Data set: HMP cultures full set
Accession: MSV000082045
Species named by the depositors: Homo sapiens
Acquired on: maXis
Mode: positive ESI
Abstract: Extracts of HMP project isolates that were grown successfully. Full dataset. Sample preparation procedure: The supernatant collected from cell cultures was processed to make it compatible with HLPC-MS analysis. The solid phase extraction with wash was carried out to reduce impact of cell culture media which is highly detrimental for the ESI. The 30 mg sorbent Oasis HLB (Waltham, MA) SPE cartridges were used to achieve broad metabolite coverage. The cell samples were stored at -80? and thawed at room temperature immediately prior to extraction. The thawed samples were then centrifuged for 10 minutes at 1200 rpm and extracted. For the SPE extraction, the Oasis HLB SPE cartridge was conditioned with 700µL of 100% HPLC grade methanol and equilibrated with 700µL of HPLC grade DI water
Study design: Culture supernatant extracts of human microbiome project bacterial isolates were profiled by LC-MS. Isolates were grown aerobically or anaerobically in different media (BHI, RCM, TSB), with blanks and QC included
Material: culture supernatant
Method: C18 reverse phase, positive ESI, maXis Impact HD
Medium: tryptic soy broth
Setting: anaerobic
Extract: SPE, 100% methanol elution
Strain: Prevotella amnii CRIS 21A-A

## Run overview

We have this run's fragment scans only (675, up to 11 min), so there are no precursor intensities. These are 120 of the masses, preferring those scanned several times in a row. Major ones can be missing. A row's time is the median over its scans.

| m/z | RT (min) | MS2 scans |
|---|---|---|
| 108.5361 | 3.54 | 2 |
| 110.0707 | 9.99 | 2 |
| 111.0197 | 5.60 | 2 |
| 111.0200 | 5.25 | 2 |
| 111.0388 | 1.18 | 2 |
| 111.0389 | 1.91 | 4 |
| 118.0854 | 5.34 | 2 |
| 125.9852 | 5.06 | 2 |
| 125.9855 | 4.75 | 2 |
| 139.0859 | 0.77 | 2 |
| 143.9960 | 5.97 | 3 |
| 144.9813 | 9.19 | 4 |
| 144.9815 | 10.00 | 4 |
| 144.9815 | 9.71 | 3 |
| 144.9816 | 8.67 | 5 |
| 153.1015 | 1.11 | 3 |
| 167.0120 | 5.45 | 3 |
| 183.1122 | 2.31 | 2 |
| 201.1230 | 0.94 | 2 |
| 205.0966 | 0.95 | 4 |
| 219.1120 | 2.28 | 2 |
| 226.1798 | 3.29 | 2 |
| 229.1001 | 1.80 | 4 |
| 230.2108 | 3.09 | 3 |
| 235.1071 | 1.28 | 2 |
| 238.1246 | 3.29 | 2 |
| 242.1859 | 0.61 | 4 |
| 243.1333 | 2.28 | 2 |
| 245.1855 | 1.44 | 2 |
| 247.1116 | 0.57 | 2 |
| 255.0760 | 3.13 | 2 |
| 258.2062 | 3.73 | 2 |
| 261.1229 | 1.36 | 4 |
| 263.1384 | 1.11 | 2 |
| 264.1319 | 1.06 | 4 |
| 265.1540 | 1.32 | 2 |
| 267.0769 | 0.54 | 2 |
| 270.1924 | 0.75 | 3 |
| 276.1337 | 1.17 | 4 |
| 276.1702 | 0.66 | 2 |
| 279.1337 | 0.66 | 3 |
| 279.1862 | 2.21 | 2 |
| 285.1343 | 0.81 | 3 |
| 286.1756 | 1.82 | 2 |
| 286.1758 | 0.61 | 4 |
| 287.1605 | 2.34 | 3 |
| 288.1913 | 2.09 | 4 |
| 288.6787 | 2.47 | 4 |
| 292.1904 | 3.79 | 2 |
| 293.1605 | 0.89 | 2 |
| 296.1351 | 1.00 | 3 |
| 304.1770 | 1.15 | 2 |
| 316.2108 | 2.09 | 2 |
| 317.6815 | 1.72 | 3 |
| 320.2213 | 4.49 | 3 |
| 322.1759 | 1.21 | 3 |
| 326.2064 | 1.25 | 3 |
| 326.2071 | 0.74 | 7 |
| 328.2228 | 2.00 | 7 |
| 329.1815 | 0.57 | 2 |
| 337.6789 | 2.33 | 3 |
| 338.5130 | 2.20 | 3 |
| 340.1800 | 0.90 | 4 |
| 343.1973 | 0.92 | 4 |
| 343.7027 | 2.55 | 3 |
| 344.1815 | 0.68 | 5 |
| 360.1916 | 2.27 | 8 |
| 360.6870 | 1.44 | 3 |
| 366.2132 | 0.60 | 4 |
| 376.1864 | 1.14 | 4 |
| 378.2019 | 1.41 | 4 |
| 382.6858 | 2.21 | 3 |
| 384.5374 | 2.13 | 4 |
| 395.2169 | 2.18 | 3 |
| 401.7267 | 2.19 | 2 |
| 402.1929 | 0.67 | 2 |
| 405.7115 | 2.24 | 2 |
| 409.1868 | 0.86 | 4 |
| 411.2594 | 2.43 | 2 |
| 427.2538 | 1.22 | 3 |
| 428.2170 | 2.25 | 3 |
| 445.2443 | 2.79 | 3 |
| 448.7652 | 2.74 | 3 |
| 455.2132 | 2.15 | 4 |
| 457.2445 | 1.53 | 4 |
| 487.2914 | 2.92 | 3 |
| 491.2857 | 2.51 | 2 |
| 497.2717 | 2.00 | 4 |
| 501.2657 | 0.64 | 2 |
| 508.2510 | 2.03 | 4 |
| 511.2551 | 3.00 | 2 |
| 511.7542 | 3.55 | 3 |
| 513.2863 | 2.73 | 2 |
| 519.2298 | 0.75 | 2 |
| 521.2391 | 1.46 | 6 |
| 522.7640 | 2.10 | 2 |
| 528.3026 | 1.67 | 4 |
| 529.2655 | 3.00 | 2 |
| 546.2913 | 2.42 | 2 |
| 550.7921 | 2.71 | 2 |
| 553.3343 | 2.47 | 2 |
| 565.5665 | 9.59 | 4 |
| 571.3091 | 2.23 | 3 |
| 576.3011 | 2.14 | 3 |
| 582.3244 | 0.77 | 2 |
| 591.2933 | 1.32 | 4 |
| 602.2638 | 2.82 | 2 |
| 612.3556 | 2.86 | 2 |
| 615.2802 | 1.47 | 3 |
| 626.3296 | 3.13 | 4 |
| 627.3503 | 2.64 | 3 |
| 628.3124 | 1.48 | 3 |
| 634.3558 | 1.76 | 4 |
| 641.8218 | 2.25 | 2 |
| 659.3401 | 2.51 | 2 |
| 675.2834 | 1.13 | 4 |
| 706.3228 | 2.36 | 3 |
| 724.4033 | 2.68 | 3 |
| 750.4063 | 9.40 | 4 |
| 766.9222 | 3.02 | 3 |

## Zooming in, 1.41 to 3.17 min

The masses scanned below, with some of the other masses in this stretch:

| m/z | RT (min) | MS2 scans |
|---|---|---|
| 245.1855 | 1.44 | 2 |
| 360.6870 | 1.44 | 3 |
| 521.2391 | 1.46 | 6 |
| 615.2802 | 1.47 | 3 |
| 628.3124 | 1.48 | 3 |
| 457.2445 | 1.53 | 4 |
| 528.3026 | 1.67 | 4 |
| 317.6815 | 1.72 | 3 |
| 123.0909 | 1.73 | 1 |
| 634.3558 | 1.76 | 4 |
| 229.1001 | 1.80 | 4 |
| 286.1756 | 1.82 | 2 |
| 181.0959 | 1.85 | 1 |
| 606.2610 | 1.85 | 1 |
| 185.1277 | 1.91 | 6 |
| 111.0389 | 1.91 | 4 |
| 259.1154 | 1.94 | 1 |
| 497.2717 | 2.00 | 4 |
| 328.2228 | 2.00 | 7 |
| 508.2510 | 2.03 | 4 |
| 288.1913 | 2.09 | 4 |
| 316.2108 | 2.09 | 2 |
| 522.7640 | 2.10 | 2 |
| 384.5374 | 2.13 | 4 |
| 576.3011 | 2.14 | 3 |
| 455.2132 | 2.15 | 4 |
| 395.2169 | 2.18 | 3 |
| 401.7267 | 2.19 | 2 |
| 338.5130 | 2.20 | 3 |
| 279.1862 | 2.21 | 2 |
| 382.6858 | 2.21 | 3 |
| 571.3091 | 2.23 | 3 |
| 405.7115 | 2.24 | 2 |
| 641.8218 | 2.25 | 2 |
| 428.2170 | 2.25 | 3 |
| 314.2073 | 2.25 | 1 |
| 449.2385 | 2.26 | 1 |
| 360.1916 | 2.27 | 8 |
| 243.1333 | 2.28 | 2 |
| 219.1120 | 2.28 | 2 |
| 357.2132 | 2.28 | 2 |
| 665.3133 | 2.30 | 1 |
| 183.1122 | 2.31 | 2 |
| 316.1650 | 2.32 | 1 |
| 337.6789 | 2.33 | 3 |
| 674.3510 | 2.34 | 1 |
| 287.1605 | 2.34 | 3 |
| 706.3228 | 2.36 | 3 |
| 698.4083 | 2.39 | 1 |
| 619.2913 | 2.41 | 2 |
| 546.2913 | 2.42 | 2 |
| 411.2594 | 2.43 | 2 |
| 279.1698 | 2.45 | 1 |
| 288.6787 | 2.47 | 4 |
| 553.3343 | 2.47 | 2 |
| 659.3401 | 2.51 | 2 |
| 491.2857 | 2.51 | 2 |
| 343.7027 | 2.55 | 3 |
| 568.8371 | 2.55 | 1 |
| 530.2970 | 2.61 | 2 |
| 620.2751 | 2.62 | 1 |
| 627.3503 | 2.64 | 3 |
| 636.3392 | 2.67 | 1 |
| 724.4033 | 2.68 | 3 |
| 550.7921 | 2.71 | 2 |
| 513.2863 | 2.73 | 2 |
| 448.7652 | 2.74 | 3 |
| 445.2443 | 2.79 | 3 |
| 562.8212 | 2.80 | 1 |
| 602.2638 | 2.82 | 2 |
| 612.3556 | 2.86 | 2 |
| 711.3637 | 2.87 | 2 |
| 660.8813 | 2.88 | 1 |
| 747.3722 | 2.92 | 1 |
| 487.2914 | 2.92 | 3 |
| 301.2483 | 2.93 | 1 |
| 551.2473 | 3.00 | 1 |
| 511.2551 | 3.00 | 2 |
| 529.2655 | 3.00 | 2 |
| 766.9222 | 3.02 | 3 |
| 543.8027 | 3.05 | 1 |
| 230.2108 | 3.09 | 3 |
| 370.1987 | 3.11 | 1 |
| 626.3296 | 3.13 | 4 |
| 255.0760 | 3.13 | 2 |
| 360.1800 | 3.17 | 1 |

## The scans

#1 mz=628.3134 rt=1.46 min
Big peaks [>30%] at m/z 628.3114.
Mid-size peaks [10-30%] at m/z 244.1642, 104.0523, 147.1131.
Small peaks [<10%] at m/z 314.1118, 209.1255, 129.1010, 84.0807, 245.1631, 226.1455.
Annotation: C27H46N7O8S+; most likely C27H45N7O8S as [M+H]+. No structure assigned. A better scan would help confirm this.
Assigned peaks: 628.3114 C27H46N7O8S+ (precursor); 245.1631 C15H21N2O+; 244.1642 C11H22N3O3+; 147.1131 C6H15N2O2+; 129.1010 C6H13N2O+; 104.0523 C4H10NS+; 84.0807 C5H10N+
Candidates for C27H45N7O8S [M+H]+, with the chance of each: CSCCC(NC(=O)C(C)NC(=O)C1CCC(=O)N1)C(=O)NC(C)C(=O)N1CCCC1C(=O)NC(CCCCN)C(=O)O (in silico), p=0.16; other, p=0.84

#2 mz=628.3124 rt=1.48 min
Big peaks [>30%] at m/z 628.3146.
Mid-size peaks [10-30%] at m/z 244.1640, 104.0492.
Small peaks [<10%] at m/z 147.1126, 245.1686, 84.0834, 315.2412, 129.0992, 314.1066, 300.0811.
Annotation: C27H46N7O8S+; most likely C27H45N7O8S as [M+H]+. No structure assigned. A better scan would help confirm this.
Assigned peaks: 628.3146 C27H46N7O8S+ (precursor); 315.2412 C20H31N2O+; 244.1640 C11H22N3O3+; 147.1126 C6H15N2O2+; 104.0492 C7H6N+
Candidates for C27H45N7O8S [M+H]+, with the chance of each: CSCCC(NC(=O)C(C)NC(=O)C1CCC(=O)N1)C(=O)NC(C)C(=O)N1CCCC1C(=O)NC(CCCCN)C(=O)O (in silico), p=0.16; other, p=0.84

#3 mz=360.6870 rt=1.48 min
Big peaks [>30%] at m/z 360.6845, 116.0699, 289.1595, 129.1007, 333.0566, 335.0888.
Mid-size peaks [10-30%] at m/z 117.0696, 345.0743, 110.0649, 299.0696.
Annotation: Low-mass fragments fit 117.0696 C9H9+, 116.0699 C5H10NO2+.

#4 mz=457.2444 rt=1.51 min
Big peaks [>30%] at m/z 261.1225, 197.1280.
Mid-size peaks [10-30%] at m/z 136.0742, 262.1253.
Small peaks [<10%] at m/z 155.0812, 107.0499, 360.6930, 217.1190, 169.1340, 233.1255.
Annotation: Tentatively Mabetailiamide, CC(C)C1NC(=O)C2CCCN2C(=O)C(Cc2ccc(O)cc2)NC(=O)C2CCCN2C1=O or a related isomer (C24H32N4O5, [M+H]+). Class: Carboxylic acids and derivatives.
Assigned peaks: 261.1225 C14H17N2O3+ (C10H16N2O2 lost); 217.1190 C9H17N2O4+; 197.1280 C10H17N2O2+; 169.1340 C9H17N2O+; 155.0812 C7H11N2O2+; 107.0499 C7H7O+

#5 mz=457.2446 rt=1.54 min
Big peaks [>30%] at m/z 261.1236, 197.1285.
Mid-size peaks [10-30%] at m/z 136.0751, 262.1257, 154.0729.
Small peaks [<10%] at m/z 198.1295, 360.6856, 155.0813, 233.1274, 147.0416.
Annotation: Tentatively Mabetailiamide, CC(C)C1NC(=O)C2CCCN2C(=O)C(Cc2ccc(O)cc2)NC(=O)C2CCCN2C1=O or a related isomer (C24H32N4O5, [M+H]+). Class: Carboxylic acids and derivatives.
Assigned peaks: 261.1236 C14H17N2O3+ (C10H16N2O2 lost); 197.1285 C10H17N2O2+; 154.0729 C7H10N2O2+•; 136.0751 C8H10NO+

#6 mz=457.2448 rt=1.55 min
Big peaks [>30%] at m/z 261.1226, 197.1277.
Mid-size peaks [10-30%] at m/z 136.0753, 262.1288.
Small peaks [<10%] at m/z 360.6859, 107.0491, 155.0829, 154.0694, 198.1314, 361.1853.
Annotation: Tentatively Mabetailiamide, CC(C)C1NC(=O)C2CCCN2C(=O)C(Cc2ccc(O)cc2)NC(=O)C2CCCN2C1=O or a related isomer (C24H32N4O5, [M+H]+).
Assigned peaks: 261.1226 C14H17N2O3+ (C10H16N2O2 lost); 197.1277 C10H17N2O2+; 136.0753 C8H10NO+; 107.0491 C7H7O+

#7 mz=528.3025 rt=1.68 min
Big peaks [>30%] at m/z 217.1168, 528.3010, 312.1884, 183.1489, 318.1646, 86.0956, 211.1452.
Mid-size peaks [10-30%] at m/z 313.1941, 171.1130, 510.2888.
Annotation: Best ion formula, uncertain: C24H42N5O8+.
Assigned peaks: 528.3010 C24H42N5O8+ (precursor); 510.2888 C24H40N5O7+ (H2O lost); 318.1646 C13H24N3O6+; 217.1168 C9H17N2O4+; 183.1489 C10H19N2O+; 171.1130 C8H15N2O2+; 86.0956 C5H12N+
Candidates for C24H41N5O8 [M+H]+, with the chance of each: CC(C)CC(NC(=O)C1CCCN1C(=O)C(N)C(C)O)C(=O)NC(C(=O)N1CCCC1C(=O)O)C(C)O (in silico), p=0.05; CCC(C)C(NC(=O)CNC(=O)C(N)CC(C)C)C(=O)N1CCCC1C(=O)NC(CCC(=O)O)C(=O)O, p=0.04; CCC(C)C(NC(=O)C(CCC(=O)O)NC(=O)C(CC(C)C)NC(=O)C1CCCN1)C(=O)NCC(=O)O (in silico), p=0.03; other, p=0.88

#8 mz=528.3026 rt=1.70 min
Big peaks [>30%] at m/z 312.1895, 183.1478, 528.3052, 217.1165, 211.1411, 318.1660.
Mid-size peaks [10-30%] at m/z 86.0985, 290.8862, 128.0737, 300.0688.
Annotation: Best ion formula, uncertain: C24H42N5O8+.
Assigned peaks: 528.3052 C24H42N5O8+ (precursor); 318.1660 C13H24N3O6+; 312.1895 C15H26N3O4+; 211.1411 C6H19N4O4+; 183.1478 C10H19N2O+

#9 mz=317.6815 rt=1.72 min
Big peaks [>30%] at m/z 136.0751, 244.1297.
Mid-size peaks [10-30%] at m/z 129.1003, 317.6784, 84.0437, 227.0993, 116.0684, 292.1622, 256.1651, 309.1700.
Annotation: Low-mass fragments fit 84.0437 C4H6NO+. Commonly read as 84.0437 (glutamate or glutamine fragment), though other structures fit.

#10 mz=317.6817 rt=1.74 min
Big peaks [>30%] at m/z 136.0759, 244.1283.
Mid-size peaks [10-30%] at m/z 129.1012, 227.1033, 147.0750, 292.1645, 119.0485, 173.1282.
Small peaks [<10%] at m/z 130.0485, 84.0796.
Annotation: Low-mass fragments fit 84.0796 C5H10N+.

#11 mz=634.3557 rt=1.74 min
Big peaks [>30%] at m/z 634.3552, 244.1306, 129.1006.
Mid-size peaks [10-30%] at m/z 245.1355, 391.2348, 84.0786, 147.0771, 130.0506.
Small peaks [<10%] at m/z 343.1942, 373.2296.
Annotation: Best ion formula, uncertain: C30H48N7O8+.
Assigned peaks: 634.3552 C30H48N7O8+ (precursor); 244.1306 C11H14N7+; 147.0771 C5H11N2O3+; 130.0506 C5H8NO3+
Candidates for C30H47N7O8 [M+H]+, with the chance of each: CC(C)CC(NC(=O)c1ccccc1)C(=O)NC(C)C(=O)NC(C)C(=O)NC(CCCCN)C(=O)NC(C)C(=O)NCC(=O)O, p=0.07; CC(C)C(NC(=O)C(Cc1ccc(O)cc1)NC(=O)C(N)CCCCN)C(=O)N1CCCC1C(=O)NC(CCC(N)=O)C(=O)O (in silico), p=0.05; other, p=0.88

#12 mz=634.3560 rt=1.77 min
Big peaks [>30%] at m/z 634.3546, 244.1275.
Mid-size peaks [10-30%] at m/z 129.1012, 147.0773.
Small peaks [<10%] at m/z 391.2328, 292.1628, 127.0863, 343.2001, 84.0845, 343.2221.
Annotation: C30H48N7O8+; most likely C30H47N7O8 as [M+H]+. No structure assigned. A better scan would help confirm this.
Assigned peaks: 634.3546 C30H48N7O8+ (precursor); 343.2001 C20H27N2O3+; 244.1275 C10H18N3O4+; 129.1012 C6H13N2O+; 127.0863 C6H11N2O+
Candidates for C30H47N7O8 [M+H]+, with the chance of each: CC(C)C(NC(=O)C(CCCCN)NC(=O)C(N)Cc1ccc(O)cc1)C(=O)N1CCCC1C(=O)NC(CCC(N)=O)C(=O)O (in silico), p=0.19; CC(C)C(NC(=O)C(Cc1ccc(O)cc1)NC(=O)C(N)CCCCN)C(=O)N1CCCC1C(=O)NC(CCC(N)=O)C(=O)O (in silico), p=0.03; other, p=0.78

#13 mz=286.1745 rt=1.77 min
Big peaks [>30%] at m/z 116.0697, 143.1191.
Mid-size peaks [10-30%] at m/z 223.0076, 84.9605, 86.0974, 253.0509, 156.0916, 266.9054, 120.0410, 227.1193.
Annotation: Composition C13H24N3O4+; not identified further. A better scan would help confirm this.

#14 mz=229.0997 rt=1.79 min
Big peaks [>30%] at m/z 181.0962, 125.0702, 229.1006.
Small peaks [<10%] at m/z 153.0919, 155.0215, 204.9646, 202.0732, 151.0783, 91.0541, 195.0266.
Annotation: C10H17N2O2S+; most likely C10H16N2O2S as [M+H]+. No structure assigned. A better scan would help confirm this.
Assigned peaks: 229.1006 C10H17N2O2S+ (precursor); 181.0962 C9H13N2O2+ (CH4S lost); 151.0783 C6H15O2S+ (C4H2N2 lost); 125.0702 C6H9N2O+ (C4H8OS lost); 91.0541 C7H7+ (C3H10N2O2S lost)
Candidates for C10H16N2O2S [M+H]+, with the chance of each: cyclo(methionylpropyl), CSCCC1NC(=O)C2CCCN2C1=O, p=0.20; other, p=0.80

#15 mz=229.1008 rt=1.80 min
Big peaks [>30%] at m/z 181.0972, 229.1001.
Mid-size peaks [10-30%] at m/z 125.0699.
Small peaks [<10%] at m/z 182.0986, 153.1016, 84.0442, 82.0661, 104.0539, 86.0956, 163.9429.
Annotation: Tentatively cyclo(methionylpropyl), CSCCC1NC(=O)C2CCCN2C1=O or a related isomer (C10H16N2O2S, [M+H]+).
Assigned peaks: 229.1001 C10H17N2O2S+ (precursor); 181.0972 C9H13N2O2+ (CH4S lost); 153.1016 C8H13N2O+ (C2H4OS lost); 125.0699 C6H9N2O+ (C4H8OS lost); 84.0442 C4H6NO+ (C6H11NOS lost)

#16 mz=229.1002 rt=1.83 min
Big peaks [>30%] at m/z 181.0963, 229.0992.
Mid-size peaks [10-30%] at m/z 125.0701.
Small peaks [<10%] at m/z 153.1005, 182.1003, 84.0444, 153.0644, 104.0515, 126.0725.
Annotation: Tentatively cyclo(methionylpropyl), CSCCC1NC(=O)C2CCCN2C1=O or a related isomer (C10H16N2O2S, [M+H]+).
Assigned peaks: 229.0992 C10H17N2O2S+ (precursor); 181.0963 C9H13N2O2+ (CH4S lost); 125.0701 C6H9N2O+ (C4H8OS lost)

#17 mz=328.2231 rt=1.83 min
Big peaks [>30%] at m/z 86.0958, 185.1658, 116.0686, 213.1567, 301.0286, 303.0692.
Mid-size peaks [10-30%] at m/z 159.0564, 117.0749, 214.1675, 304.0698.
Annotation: C16H30N3O4+; most likely C16H29N3O4 as [M+H]+. No structure assigned. Some main peaks are unassigned, so the spectrum may be mixed.

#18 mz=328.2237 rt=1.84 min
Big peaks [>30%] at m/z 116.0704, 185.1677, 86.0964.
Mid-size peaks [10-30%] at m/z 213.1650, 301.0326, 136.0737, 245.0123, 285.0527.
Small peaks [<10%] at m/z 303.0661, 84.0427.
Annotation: C16H30N3O4+; most likely C16H29N3O4 as [M+H]+. No structure assigned. Class: Carboxylic acids and derivatives.
Assigned peaks: 116.0704 C5H10NO2+; 86.0964 C5H12N+
Candidates for C16H29N3O4 [M+H]+, with the chance of each: Ile-Val-Pro, CCC(C)C(N)C(=O)NC(C(=O)N1CCCC1C(=O)O)C(C)C, p=0.19; Leu-Val-Pro, CC(C)CC(N)C(=O)NC(C(=O)N1CCCC1C(=O)O)C(C)C, p=0.14; Val-Leu-Pro, CC(C)CC(NC(=O)C(N)C(C)C)C(=O)N1CCCC1C(=O)O, p=0.12; Val-Ile-Pro, CCC(C)C(NC(=O)C(N)C(C)C)C(=O)N1CCCC1C(=O)O, p=0.10; other, p=0.45

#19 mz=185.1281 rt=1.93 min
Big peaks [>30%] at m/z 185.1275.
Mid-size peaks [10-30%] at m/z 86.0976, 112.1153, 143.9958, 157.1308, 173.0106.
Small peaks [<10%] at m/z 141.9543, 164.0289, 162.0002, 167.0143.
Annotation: C9H17N2O2+; most likely C9H16N2O2 as [M+H]+. No structure assigned.

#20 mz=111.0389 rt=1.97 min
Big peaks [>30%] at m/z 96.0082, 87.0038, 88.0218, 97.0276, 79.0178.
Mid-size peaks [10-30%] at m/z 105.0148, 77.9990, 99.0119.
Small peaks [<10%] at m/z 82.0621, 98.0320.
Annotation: Unassigned.

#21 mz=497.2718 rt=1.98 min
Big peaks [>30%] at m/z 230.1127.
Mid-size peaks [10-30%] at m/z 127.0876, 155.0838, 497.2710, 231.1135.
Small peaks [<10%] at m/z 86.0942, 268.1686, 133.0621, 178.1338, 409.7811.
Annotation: C22H37N6O7+; most likely C22H36N6O7 as [M+H]+. No structure assigned. A better scan would help confirm this.
Assigned peaks: 497.2710 C22H37N6O7+ (precursor); 268.1686 C18H22NO+; 230.1127 C9H16N3O4+; 178.1338 C10H16N3+
Candidates for C22H36N6O7 [M+H]+, with the chance of each: CCC(C)C(NC(=O)C1CCCN1C(=O)CN)C(=O)N1CCCC1C(=O)NC(CC(N)=O)C(=O)O, p=0.19; CCC(C)C(NC(=O)CNC(=O)C1CCCN1)C(=O)N1CCCC1C(=O)NC(CC(N)=O)C(=O)O (in silico), p=0.03; other, p=0.78

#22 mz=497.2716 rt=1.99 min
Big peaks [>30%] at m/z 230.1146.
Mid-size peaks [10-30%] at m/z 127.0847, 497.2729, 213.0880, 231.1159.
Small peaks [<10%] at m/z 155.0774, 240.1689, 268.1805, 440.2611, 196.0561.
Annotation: Tentatively CCC(C)C(NC(=O)C1CCCN1C(=O)CN)C(=O)N1CCCC1C(=O)NC(CC(N)=O)C(=O)O or a related isomer (C22H36N6O7, [M+H]+).
Assigned peaks: 497.2729 C22H37N6O7+ (precursor); 268.1805 C17H22N3+; 240.1689 C12H22N3O2+
Candidates for C22H36N6O7 [M+H]+, with the chance of each: CCC(C)C(NC(=O)C1CCCN1C(=O)CN)C(=O)N1CCCC1C(=O)NC(CC(N)=O)C(=O)O, p=0.10; CCC(C)C(NC(=O)CNC(=O)C1CCCN1)C(=O)N1CCCC1C(=O)NC(CC(N)=O)C(=O)O (in silico), p=0.03; other, p=0.87

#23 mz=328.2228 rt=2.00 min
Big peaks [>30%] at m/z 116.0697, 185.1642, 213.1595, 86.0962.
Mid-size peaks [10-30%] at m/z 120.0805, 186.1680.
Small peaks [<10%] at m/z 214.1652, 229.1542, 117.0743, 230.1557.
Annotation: C16H30N3O4+; most likely C16H29N3O4 as [M+H]+. No structure assigned. Class: Carboxylic acids and derivatives.
Assigned peaks: 229.1542 C11H21N2O3+ (C5H9NO lost); 213.1595 C11H21N2O2+ (C5H9NO2 lost); 185.1642 C10H21N2O+ (C6H9NO3 lost); 120.0805 C8H10N+; 116.0697 C5H10NO2+; 86.0962 C5H12N+
Candidates for C16H29N3O4 [M+H]+, with the chance of each: Val-Leu-Pro, CC(C)CC(NC(=O)C(N)C(C)C)C(=O)N1CCCC1C(=O)O, p=0.29; Val-Ile-Pro, CCC(C)C(NC(=O)C(N)C(C)C)C(=O)N1CCCC1C(=O)O, p=0.14; Ile-Val-Pro, CCC(C)C(N)C(=O)NC(C(=O)N1CCCC1C(=O)O)C(C)C, p=0.06; Leu-Val-Pro, CC(C)CC(N)C(=O)NC(C(=O)N1CCCC1C(=O)O)C(C)C, p=0.05; other, p=0.46

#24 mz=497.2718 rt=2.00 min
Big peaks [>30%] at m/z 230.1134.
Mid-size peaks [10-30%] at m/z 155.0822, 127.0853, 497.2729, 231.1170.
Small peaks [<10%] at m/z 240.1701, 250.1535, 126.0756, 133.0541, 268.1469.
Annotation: Tentatively CCC(C)C(NC(=O)C1CCCN1C(=O)CN)C(=O)N1CCCC1C(=O)NC(CC(N)=O)C(=O)O or a related isomer (C22H36N6O7, [M+H]+). Class: Polypeptides.
Assigned peaks: 497.2729 C22H37N6O7+ (precursor); 240.1701 C12H22N3O2+; 230.1134 C9H16N3O4+; 155.0822 C7H11N2O2+; 127.0853 C6H11N2O+

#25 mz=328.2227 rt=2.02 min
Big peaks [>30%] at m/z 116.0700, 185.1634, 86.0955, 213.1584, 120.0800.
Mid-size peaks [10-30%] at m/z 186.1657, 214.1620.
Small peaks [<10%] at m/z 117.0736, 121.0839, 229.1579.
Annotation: C16H30N3O4+; most likely C16H29N3O4 as [M+H]+. No structure assigned.
Assigned peaks: 213.1584 C11H21N2O2+ (C5H9NO2 lost); 185.1634 C10H21N2O+ (C6H9NO3 lost); 120.0800 C8H10N+; 116.0700 C5H10NO2+; 86.0955 C5H12N+
Candidates for C16H29N3O4 [M+H]+, with the chance of each: Val-Leu-Pro, CC(C)CC(NC(=O)C(N)C(C)C)C(=O)N1CCCC1C(=O)O, p=0.29; Val-Ile-Pro, CCC(C)C(NC(=O)C(N)C(C)C)C(=O)N1CCCC1C(=O)O, p=0.14; Ile-Val-Pro, CCC(C)C(N)C(=O)NC(C(=O)N1CCCC1C(=O)O)C(C)C, p=0.06; Leu-Val-Pro, CC(C)CC(N)C(=O)NC(C(=O)N1CCCC1C(=O)O)C(C)C, p=0.05; other, p=0.46

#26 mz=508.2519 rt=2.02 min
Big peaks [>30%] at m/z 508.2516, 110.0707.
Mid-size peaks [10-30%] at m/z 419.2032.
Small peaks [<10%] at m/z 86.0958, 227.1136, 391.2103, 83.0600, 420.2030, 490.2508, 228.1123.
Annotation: C22H34N7O7+; most likely C22H33N7O7 as [M+H]+. No structure assigned.
Assigned peaks: 508.2516 C22H34N7O7+ (precursor); 419.2032 C19H27N6O5+ (C3H7NO2 lost); 228.1123 C13H14N3O+; 110.0707 C5H8N3+; 86.0958 C5H12N+; 83.0600 C4H7N2+
Candidates for C22H33N7O7 [M+H]+, with the chance of each: CC(C)CC(NC(=O)CNC(=O)C1CCC(=O)N1)C(=O)NC(Cc1cnc[nH]1)C(=O)NC(C)C(=O)O (in silico), p=0.07; CCC(C)C(NC(=O)CNC(=O)C1CCC(=O)N1)C(=O)NC(Cc1cnc[nH]1)C(=O)NC(C)C(=O)O (in silico), p=0.05; other, p=0.88

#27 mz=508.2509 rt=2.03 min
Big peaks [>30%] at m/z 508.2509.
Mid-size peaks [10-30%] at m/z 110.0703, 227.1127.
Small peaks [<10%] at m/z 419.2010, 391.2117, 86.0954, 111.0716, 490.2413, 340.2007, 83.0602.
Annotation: C22H34N7O7+; most likely C22H33N7O7 as [M+H]+. No structure assigned.
Assigned peaks: 508.2509 C22H34N7O7+ (precursor); 490.2413 C22H32N7O6+ (H2O lost); 419.2010 C19H27N6O5+ (C3H7NO2 lost); 340.2007 C20H26N3O2+ (C2H8N4O5 lost); 110.0703 C5H8N3+; 86.0954 C5H12N+; 83.0602 C4H7N2+
Candidates for C22H33N7O7 [M+H]+, with the chance of each: CC(C)CC(NC(=O)CNC(=O)C1CCC(=O)N1)C(=O)NC(Cc1cnc[nH]1)C(=O)NC(C)C(=O)O (in silico), p=0.12; CCC(C)C(NC(=O)CNC(=O)C1CCC(=O)N1)C(=O)NC(Cc1cnc[nH]1)C(=O)NC(C)C(=O)O (in silico), p=0.07; other, p=0.81

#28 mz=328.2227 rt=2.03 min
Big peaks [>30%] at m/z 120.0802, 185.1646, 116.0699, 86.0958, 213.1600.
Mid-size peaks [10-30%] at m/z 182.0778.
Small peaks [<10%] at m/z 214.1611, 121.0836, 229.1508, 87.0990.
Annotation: C16H30N3O4+; most likely C16H29N3O4 as [M+H]+. No structure assigned. Class: Carboxylic acids and derivatives.
Assigned peaks: 213.1600 C11H21N2O2+ (C5H9NO2 lost); 185.1646 C10H21N2O+ (C6H9NO3 lost); 120.0802 C8H10N+; 116.0699 C5H10NO2+; 86.0958 C5H12N+
Candidates for C16H29N3O4 [M+H]+, with the chance of each: Leu-Val-Pro, CC(C)CC(N)C(=O)NC(C(=O)N1CCCC1C(=O)O)C(C)C, p=0.07; Val-Leu-Pro, CC(C)CC(NC(=O)C(N)C(C)C)C(=O)N1CCCC1C(=O)O, p=0.05; Ile-Val-Pro, CCC(C)C(N)C(=O)NC(C(=O)N1CCCC1C(=O)O)C(C)C, p=0.04; other, p=0.84

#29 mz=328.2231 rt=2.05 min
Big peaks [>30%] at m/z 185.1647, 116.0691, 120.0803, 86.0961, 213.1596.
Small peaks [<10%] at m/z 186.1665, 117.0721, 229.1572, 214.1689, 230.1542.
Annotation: C16H30N3O4+; most likely C16H29N3O4 as [M+H]+. No structure assigned. Class: Carboxylic acids and derivatives.
Assigned peaks: 230.1542 C15H20NO+; 213.1596 C11H21N2O2+ (C5H9NO2 lost); 185.1647 C10H21N2O+ (C6H9NO3 lost); 120.0803 C8H10N+; 116.0691 C5H10NO2+; 86.0961 C5H12N+
Candidates for C16H29N3O4 [M+H]+, with the chance of each: Leu-Val-Pro, CC(C)CC(N)C(=O)NC(C(=O)N1CCCC1C(=O)O)C(C)C, p=0.07; Val-Leu-Pro, CC(C)CC(NC(=O)C(N)C(C)C)C(=O)N1CCCC1C(=O)O, p=0.05; Ile-Val-Pro, CCC(C)C(N)C(=O)NC(C(=O)N1CCCC1C(=O)O)C(C)C, p=0.04; other, p=0.84

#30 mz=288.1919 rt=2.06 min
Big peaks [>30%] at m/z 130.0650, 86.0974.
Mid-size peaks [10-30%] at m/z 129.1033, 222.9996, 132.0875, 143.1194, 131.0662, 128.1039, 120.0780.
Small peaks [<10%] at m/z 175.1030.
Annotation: C13H26N3O4+; most likely C13H25N3O4 as [M+H]+. No structure assigned. A better scan would help confirm this.
Assigned peaks: 130.0650 C9H8N+; 86.0974 C5H12N+
Candidates for C13H25N3O4 [M+H]+, with the chance of each: Gly-Val-Ile, CCC(C)C(NC(=O)C(NC(=O)CN)C(C)C)C(=O)O, p=0.06; Gly-Ile-Val, CCC(C)C(NC(=O)CN)C(=O)NC(C(=O)O)C(C)C, p=0.04; Gly-Val-Leu, CC(C)CC(NC(=O)C(NC(=O)CN)C(C)C)C(=O)O, p=0.04; Gly-Leu-Val, CC(C)CC(NC(=O)CN)C(=O)NC(C(=O)O)C(C)C, p=0.04; other, p=0.82

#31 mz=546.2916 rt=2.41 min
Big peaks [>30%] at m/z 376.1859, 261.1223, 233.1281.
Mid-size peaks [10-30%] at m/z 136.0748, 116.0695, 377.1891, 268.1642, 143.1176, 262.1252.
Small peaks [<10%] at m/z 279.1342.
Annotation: C27H40N5O7+; most likely C27H39N5O7 as [M+H]+. No structure assigned.
Assigned peaks: 376.1859 C19H26N3O5+ (C8H14N2O2 lost); 279.1342 C14H19N2O4+; 268.1642 C13H22N3O3+; 261.1223 C14H17N2O3+; 233.1281 C13H17N2O2+; 143.1176 C7H15N2O+; 136.0748 C8H10NO+; 116.0695 C5H10NO2+
Candidates for C27H39N5O7 [M+H]+, with the chance of each: CC(N)C(=O)NC(C(=O)N1CCCC1C(=O)NC(Cc1ccc(O)cc1)C(=O)N1CCCC1C(=O)O)C(C)C, p=0.09; CCC(C)C(NC(=O)CN)C(=O)N1CCCC1C(=O)NC(Cc1ccc(O)cc1)C(=O)N1CCCC1C(=O)O (in silico), p=0.03; other, p=0.88

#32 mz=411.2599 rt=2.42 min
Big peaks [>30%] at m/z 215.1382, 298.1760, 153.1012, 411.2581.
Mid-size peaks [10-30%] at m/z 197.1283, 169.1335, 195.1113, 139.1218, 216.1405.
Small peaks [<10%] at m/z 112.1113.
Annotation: C20H35N4O5+; most likely C20H34N4O5 as [M+H]+. No structure assigned.
Assigned peaks: 411.2581 C20H35N4O5+ (precursor); 298.1760 C14H24N3O4+ (C6H11NO lost); 215.1382 C10H19N2O3+ (C10H16N2O2 lost); 197.1283 C10H17N2O2+; 195.1113 C10H15N2O2+; 169.1335 C9H17N2O+; 153.1012 C8H13N2O+; 139.1218 C8H15N2+; 112.1113 C7H14N+

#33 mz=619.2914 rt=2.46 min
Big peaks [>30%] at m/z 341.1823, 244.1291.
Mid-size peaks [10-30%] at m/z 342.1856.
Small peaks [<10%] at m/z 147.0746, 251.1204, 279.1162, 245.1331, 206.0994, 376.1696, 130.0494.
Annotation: C29H43N6O7S+; most likely C29H42N6O7S as [M+H]+. No structure assigned.
Assigned peaks: 251.1204 C13H19N2OS+; 244.1291 C10H18N3O4+; 206.0994 C12H16NS+
Candidates for C29H42N6O7S [M+H]+, with the chance of each: CSCCC(N)C(=O)NC(Cc1ccccc1)C(=O)N1CCCC1C(=O)N1CCCC1C(=O)NC(CCC(N)=O)C(=O)O (in silico), p=0.22; other, p=0.78

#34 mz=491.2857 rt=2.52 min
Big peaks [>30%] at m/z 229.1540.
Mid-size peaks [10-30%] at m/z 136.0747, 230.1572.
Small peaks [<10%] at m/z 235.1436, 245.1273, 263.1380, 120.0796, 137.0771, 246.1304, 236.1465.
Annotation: Composition C25H39N4O6+; not identified further.
Assigned peaks: 263.1380 C14H19N2O3+; 245.1273 C14H17N2O2+; 235.1436 C13H19N2O2+; 229.1540 C11H21N2O3+; 136.0747 C8H10NO+

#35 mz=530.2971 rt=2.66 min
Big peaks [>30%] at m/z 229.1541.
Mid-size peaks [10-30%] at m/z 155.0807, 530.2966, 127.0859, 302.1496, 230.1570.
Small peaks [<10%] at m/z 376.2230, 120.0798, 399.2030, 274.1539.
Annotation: C27H40N5O6+; most likely C27H39N5O6 as [M+H]+. No structure assigned.
Assigned peaks: 530.2966 C27H40N5O6+ (precursor); 376.2230 C20H30N3O4+ (C7H10N2O2 lost); 302.1496 C16H20N3O3+; 229.1541 C11H21N2O3+; 155.0807 C7H11N2O2+; 127.0859 C6H11N2O+; 120.0798 C8H10N+
Candidates for C27H39N5O6 [M+H]+, with the chance of each: CCC(C)C(NC(=O)C1CCCN1C(=O)C(Cc1ccccc1)NC(=O)C1CCCN1C(=O)CN)C(=O)O, p=0.49; CC(C)CC(NC(=O)C1CCCN1C(=O)C(Cc1ccccc1)NC(=O)C1CCCN1C(=O)CN)C(=O)O, p=0.21; other, p=0.30

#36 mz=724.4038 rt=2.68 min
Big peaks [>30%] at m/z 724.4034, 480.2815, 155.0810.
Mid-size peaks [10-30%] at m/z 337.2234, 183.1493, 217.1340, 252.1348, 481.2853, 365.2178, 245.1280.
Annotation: C37H54N7O8+; most likely C37H53N7O8 as [M+H]+. No structure assigned.
Assigned peaks: 724.4034 C37H54N7O8+ (precursor); 245.1280 C14H17N2O2+; 217.1340 C13H17N2O+; 183.1493 C10H19N2O+; 155.0810 C7H11N2O2+
Candidates for C37H53N7O8 [M+H]+, with the chance of each: CCC(C)C(NC(=O)C1CCCN1C(=O)CNC(=O)C1CCCN1C(=O)C(Cc1ccccc1)NC(=O)C1CCCN1)C(=O)N1CCCC1C(=O)O (in silico), p=0.15; CC(C)CC(NC(=O)C1CCCN1C(=O)CNC(=O)C1CCCN1C(=O)C(Cc1ccccc1)NC(=O)C1CCCN1)C(=O)N1CCCC1C(=O)O (in silico), p=0.03; other, p=0.82

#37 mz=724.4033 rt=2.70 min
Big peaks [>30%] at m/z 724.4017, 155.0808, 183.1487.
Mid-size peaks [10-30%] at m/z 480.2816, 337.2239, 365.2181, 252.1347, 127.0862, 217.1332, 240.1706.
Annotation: C37H54N7O8+; most likely C37H53N7O8 as [M+H]+. No structure assigned.
Assigned peaks: 724.4017 C37H54N7O8+ (precursor); 252.1347 C12H18N3O3+; 240.1706 C12H22N3O2+; 217.1332 C13H17N2O+; 183.1487 C10H19N2O+; 155.0808 C7H11N2O2+; 127.0862 C6H11N2O+
Candidates for C37H53N7O8 [M+H]+, with the chance of each: CCC(C)C(NC(=O)C1CCCN1C(=O)CNC(=O)C1CCCN1C(=O)C(Cc1ccccc1)NC(=O)C1CCCN1)C(=O)N1CCCC1C(=O)O (in silico), p=0.15; CC(C)CC(NC(=O)C1CCCN1C(=O)CNC(=O)C1CCCN1C(=O)C(Cc1ccccc1)NC(=O)C1CCCN1)C(=O)N1CCCC1C(=O)O (in silico), p=0.03; other, p=0.82

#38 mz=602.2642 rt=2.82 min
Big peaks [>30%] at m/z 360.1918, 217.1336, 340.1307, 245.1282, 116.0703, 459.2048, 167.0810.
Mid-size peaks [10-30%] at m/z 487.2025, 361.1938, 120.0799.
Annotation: C29H40N5O7S+; most likely C29H39N5O7S as [M+H]+. No structure assigned.
Assigned peaks: 245.1282 C14H17N2O2+; 217.1336 C13H17N2O+; 167.0810 C8H11N2O2+; 120.0799 C8H10N+; 116.0703 C5H10NO2+
Candidates for C29H39N5O7S [M+H]+, with the chance of each: CSCCC(NC(=O)C1CCC(=O)N1)C(=O)N1CCCC1C(=O)NC(Cc1ccccc1)C(=O)N1CCCC1C(=O)O (in silico), p=0.22; other, p=0.78

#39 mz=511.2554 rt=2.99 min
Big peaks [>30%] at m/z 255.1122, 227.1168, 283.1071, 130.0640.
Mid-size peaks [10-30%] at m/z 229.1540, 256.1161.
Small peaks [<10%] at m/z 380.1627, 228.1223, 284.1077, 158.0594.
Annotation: C27H35N4O6+; most likely C27H34N4O6 as [M+H]+. No structure assigned.
Assigned peaks: 380.1627 C26H22NO2+; 283.1071 C16H15N2O3+; 255.1122 C15H15N2O2+; 229.1540 C11H21N2O3+; 227.1168 C14H15N2O+; 158.0594 C10H8NO+; 130.0640 C9H8N+

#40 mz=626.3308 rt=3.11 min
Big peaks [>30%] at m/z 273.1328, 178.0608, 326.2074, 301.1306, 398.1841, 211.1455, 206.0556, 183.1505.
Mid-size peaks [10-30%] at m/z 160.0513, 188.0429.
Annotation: C31H44N7O7+; most likely C31H43N7O7 as [M+H]+. No structure assigned.
Assigned peaks: 398.1841 C20H24N5O4+; 206.0556 C9H8N3O3+; 178.0608 C8H8N3O2+

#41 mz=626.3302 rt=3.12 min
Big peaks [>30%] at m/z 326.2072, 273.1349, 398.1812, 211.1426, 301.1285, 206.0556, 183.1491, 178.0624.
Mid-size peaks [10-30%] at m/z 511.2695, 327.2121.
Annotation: C31H44N7O7+; most likely C31H43N7O7 as [M+H]+. No structure assigned.
Assigned peaks: 398.1812 C20H24N5O4+; 273.1349 C14H17N4O2+; 211.1426 C11H19N2O2+; 206.0556 C9H8N3O3+; 183.1491 C10H19N2O+; 178.0624 C10H10O3+•

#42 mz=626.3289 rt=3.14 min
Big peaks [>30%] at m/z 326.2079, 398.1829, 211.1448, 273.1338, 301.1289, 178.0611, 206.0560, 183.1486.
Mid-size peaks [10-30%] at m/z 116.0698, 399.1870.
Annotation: C31H44N7O7+; most likely C31H43N7O7 as [M+H]+. No structure assigned. Class: Carboxylic acids and derivatives.
Assigned peaks: 398.1829 C20H24N5O4+; 211.1448 C11H19N2O2+; 206.0560 C9H8N3O3+; 183.1486 C10H19N2O+; 178.0611 C8H8N3O2+; 116.0698 C5H10NO2+

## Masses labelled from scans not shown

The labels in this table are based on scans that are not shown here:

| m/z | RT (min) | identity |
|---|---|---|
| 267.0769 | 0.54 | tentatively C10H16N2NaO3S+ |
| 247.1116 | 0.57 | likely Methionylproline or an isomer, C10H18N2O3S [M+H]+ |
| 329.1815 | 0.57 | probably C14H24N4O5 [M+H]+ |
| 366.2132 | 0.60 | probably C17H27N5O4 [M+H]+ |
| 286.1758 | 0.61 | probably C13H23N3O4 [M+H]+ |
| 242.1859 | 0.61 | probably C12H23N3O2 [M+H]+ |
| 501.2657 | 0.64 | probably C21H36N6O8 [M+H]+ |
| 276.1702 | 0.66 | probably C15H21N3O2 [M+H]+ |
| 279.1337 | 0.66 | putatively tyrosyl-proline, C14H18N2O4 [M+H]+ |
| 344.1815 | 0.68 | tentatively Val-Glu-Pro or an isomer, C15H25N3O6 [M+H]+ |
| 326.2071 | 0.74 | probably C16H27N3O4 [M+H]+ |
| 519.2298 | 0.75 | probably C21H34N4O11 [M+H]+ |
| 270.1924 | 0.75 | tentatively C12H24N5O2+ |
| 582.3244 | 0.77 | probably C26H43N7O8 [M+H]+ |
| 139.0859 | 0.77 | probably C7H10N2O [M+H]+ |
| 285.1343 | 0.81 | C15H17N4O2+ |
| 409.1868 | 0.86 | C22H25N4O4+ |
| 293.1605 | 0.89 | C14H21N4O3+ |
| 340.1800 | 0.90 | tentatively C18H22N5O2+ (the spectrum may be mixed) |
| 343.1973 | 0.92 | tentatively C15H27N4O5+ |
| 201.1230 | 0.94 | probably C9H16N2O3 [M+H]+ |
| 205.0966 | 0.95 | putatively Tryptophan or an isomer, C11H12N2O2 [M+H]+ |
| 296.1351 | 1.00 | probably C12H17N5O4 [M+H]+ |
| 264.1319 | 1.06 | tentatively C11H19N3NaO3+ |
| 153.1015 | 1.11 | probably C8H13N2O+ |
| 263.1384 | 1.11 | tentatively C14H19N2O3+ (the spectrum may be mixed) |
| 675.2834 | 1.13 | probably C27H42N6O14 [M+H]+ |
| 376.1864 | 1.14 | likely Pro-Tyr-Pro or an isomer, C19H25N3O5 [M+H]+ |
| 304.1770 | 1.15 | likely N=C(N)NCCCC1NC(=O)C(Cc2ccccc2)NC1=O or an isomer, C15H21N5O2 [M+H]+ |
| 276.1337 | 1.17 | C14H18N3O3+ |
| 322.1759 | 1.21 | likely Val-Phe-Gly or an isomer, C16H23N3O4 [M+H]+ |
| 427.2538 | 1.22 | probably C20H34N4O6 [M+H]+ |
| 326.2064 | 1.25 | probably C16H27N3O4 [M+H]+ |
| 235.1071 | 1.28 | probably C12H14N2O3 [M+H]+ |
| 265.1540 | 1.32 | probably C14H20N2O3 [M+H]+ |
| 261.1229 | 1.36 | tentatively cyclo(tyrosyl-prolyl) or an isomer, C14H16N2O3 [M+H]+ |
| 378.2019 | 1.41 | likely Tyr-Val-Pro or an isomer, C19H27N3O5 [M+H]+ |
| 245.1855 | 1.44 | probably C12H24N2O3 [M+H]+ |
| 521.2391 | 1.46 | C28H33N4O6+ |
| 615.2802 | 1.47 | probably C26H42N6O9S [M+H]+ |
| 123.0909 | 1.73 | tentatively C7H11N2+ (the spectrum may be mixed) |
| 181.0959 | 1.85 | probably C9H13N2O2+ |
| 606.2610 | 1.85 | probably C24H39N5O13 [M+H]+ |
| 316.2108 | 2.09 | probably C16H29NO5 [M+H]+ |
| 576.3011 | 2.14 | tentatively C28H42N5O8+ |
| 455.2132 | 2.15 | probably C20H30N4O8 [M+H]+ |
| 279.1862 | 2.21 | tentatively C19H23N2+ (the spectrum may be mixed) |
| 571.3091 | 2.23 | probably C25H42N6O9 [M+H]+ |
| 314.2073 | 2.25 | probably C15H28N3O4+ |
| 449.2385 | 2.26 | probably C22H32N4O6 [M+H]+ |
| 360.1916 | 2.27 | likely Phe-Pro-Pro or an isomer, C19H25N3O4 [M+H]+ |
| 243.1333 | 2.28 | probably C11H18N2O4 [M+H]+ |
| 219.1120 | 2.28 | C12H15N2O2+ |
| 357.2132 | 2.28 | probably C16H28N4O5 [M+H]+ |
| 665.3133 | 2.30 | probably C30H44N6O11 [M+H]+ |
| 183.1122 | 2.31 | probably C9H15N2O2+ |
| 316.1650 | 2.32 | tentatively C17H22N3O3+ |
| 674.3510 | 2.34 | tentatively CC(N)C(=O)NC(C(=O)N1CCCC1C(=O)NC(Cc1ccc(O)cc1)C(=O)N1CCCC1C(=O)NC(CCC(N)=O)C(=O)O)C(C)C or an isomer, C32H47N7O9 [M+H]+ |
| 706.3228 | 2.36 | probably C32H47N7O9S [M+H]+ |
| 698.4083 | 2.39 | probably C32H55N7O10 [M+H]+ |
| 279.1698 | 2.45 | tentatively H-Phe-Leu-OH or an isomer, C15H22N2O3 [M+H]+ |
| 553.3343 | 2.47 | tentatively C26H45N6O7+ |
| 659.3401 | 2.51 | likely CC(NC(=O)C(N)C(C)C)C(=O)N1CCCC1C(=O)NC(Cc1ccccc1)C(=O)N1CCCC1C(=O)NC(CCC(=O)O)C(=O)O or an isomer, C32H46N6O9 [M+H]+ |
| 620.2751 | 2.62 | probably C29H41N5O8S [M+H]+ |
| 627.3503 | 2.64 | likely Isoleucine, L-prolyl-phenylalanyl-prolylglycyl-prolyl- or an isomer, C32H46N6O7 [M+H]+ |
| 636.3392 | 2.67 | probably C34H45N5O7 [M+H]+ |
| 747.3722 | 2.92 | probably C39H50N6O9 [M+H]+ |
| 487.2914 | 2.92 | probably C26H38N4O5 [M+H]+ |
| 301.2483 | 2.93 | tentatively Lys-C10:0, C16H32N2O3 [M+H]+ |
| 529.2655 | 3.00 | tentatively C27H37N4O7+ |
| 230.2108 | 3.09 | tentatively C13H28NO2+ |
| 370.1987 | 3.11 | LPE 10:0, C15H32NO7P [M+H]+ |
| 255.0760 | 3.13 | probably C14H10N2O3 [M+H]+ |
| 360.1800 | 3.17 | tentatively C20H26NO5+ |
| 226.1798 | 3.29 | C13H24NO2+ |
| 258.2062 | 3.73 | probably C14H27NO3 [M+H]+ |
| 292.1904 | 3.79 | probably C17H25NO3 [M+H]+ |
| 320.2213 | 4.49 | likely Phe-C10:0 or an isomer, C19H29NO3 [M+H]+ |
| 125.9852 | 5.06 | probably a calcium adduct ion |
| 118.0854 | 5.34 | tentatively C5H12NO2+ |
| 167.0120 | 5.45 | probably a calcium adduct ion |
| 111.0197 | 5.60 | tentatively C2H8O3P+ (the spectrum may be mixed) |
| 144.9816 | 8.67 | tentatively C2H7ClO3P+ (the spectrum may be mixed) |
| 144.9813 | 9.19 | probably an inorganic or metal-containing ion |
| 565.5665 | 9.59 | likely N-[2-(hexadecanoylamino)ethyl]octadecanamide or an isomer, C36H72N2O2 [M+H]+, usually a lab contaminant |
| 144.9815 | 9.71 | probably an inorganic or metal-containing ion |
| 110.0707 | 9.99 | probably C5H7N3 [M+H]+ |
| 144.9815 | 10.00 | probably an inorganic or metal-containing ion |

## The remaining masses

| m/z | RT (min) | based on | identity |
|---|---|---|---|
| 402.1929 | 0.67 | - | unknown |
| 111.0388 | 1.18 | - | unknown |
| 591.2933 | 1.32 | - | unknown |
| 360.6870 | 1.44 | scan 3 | unknown |
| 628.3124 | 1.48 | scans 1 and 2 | probably C27H45N7O8S [M+H]+ |
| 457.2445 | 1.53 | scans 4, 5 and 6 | tentatively Mabetailiamide or an isomer, C24H32N4O5 [M+H]+ |
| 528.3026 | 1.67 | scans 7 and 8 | tentatively C24H42N5O8+ |
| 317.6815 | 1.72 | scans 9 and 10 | unknown |
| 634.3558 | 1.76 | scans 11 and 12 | probably C30H47N7O8 [M+H]+ |
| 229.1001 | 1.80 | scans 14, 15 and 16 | tentatively cyclo(methionylpropyl) or an isomer, C10H16N2O2S [M+H]+ |
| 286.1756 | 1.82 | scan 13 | probably C13H24N3O4+ |
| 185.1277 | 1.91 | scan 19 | probably C9H16N2O2 [M+H]+ |
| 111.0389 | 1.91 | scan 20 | unknown |
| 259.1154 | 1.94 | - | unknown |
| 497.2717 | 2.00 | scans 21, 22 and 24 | tentatively CCC(C)C(NC(=O)C1CCCN1C(=O)CN)C(=O)N1CCCC1C(=O)NC(CC(N)=O)C(=O)O or an isomer, C22H36N6O7 [M+H]+ |
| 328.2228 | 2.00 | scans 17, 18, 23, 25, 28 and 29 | probably C16H29N3O4 [M+H]+ (the spectrum may be mixed) |
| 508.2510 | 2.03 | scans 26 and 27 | probably C22H33N7O7 [M+H]+ |
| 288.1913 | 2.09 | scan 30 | probably C13H25N3O4 [M+H]+ |
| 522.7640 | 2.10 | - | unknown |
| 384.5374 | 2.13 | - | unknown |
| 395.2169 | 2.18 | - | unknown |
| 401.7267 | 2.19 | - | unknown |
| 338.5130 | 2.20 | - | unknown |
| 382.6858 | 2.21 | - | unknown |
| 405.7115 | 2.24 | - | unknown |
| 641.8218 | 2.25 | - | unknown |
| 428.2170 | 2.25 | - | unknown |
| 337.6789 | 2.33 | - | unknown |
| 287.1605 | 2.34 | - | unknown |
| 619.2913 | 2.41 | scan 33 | probably C29H42N6O7S [M+H]+ |
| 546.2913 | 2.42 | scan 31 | probably C27H39N5O7 [M+H]+ |
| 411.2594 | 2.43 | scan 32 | probably C20H34N4O5 [M+H]+ |
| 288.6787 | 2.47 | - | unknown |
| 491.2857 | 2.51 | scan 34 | C25H39N4O6+ |
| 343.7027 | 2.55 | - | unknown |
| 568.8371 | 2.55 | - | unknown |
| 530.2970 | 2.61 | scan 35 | probably C27H39N5O6 [M+H]+ |
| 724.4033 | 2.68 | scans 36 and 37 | probably C37H53N7O8 [M+H]+ |
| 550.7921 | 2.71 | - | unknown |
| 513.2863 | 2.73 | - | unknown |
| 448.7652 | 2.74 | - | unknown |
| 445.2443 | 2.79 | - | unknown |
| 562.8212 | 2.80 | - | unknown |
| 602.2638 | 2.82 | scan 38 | probably C29H39N5O7S [M+H]+ |
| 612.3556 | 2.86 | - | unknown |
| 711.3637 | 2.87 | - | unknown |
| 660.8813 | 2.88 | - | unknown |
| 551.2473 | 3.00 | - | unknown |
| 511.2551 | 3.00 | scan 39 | probably C27H34N4O6 [M+H]+ |
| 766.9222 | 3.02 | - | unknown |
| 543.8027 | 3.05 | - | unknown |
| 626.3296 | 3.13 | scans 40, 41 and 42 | probably C31H43N7O7 [M+H]+ |
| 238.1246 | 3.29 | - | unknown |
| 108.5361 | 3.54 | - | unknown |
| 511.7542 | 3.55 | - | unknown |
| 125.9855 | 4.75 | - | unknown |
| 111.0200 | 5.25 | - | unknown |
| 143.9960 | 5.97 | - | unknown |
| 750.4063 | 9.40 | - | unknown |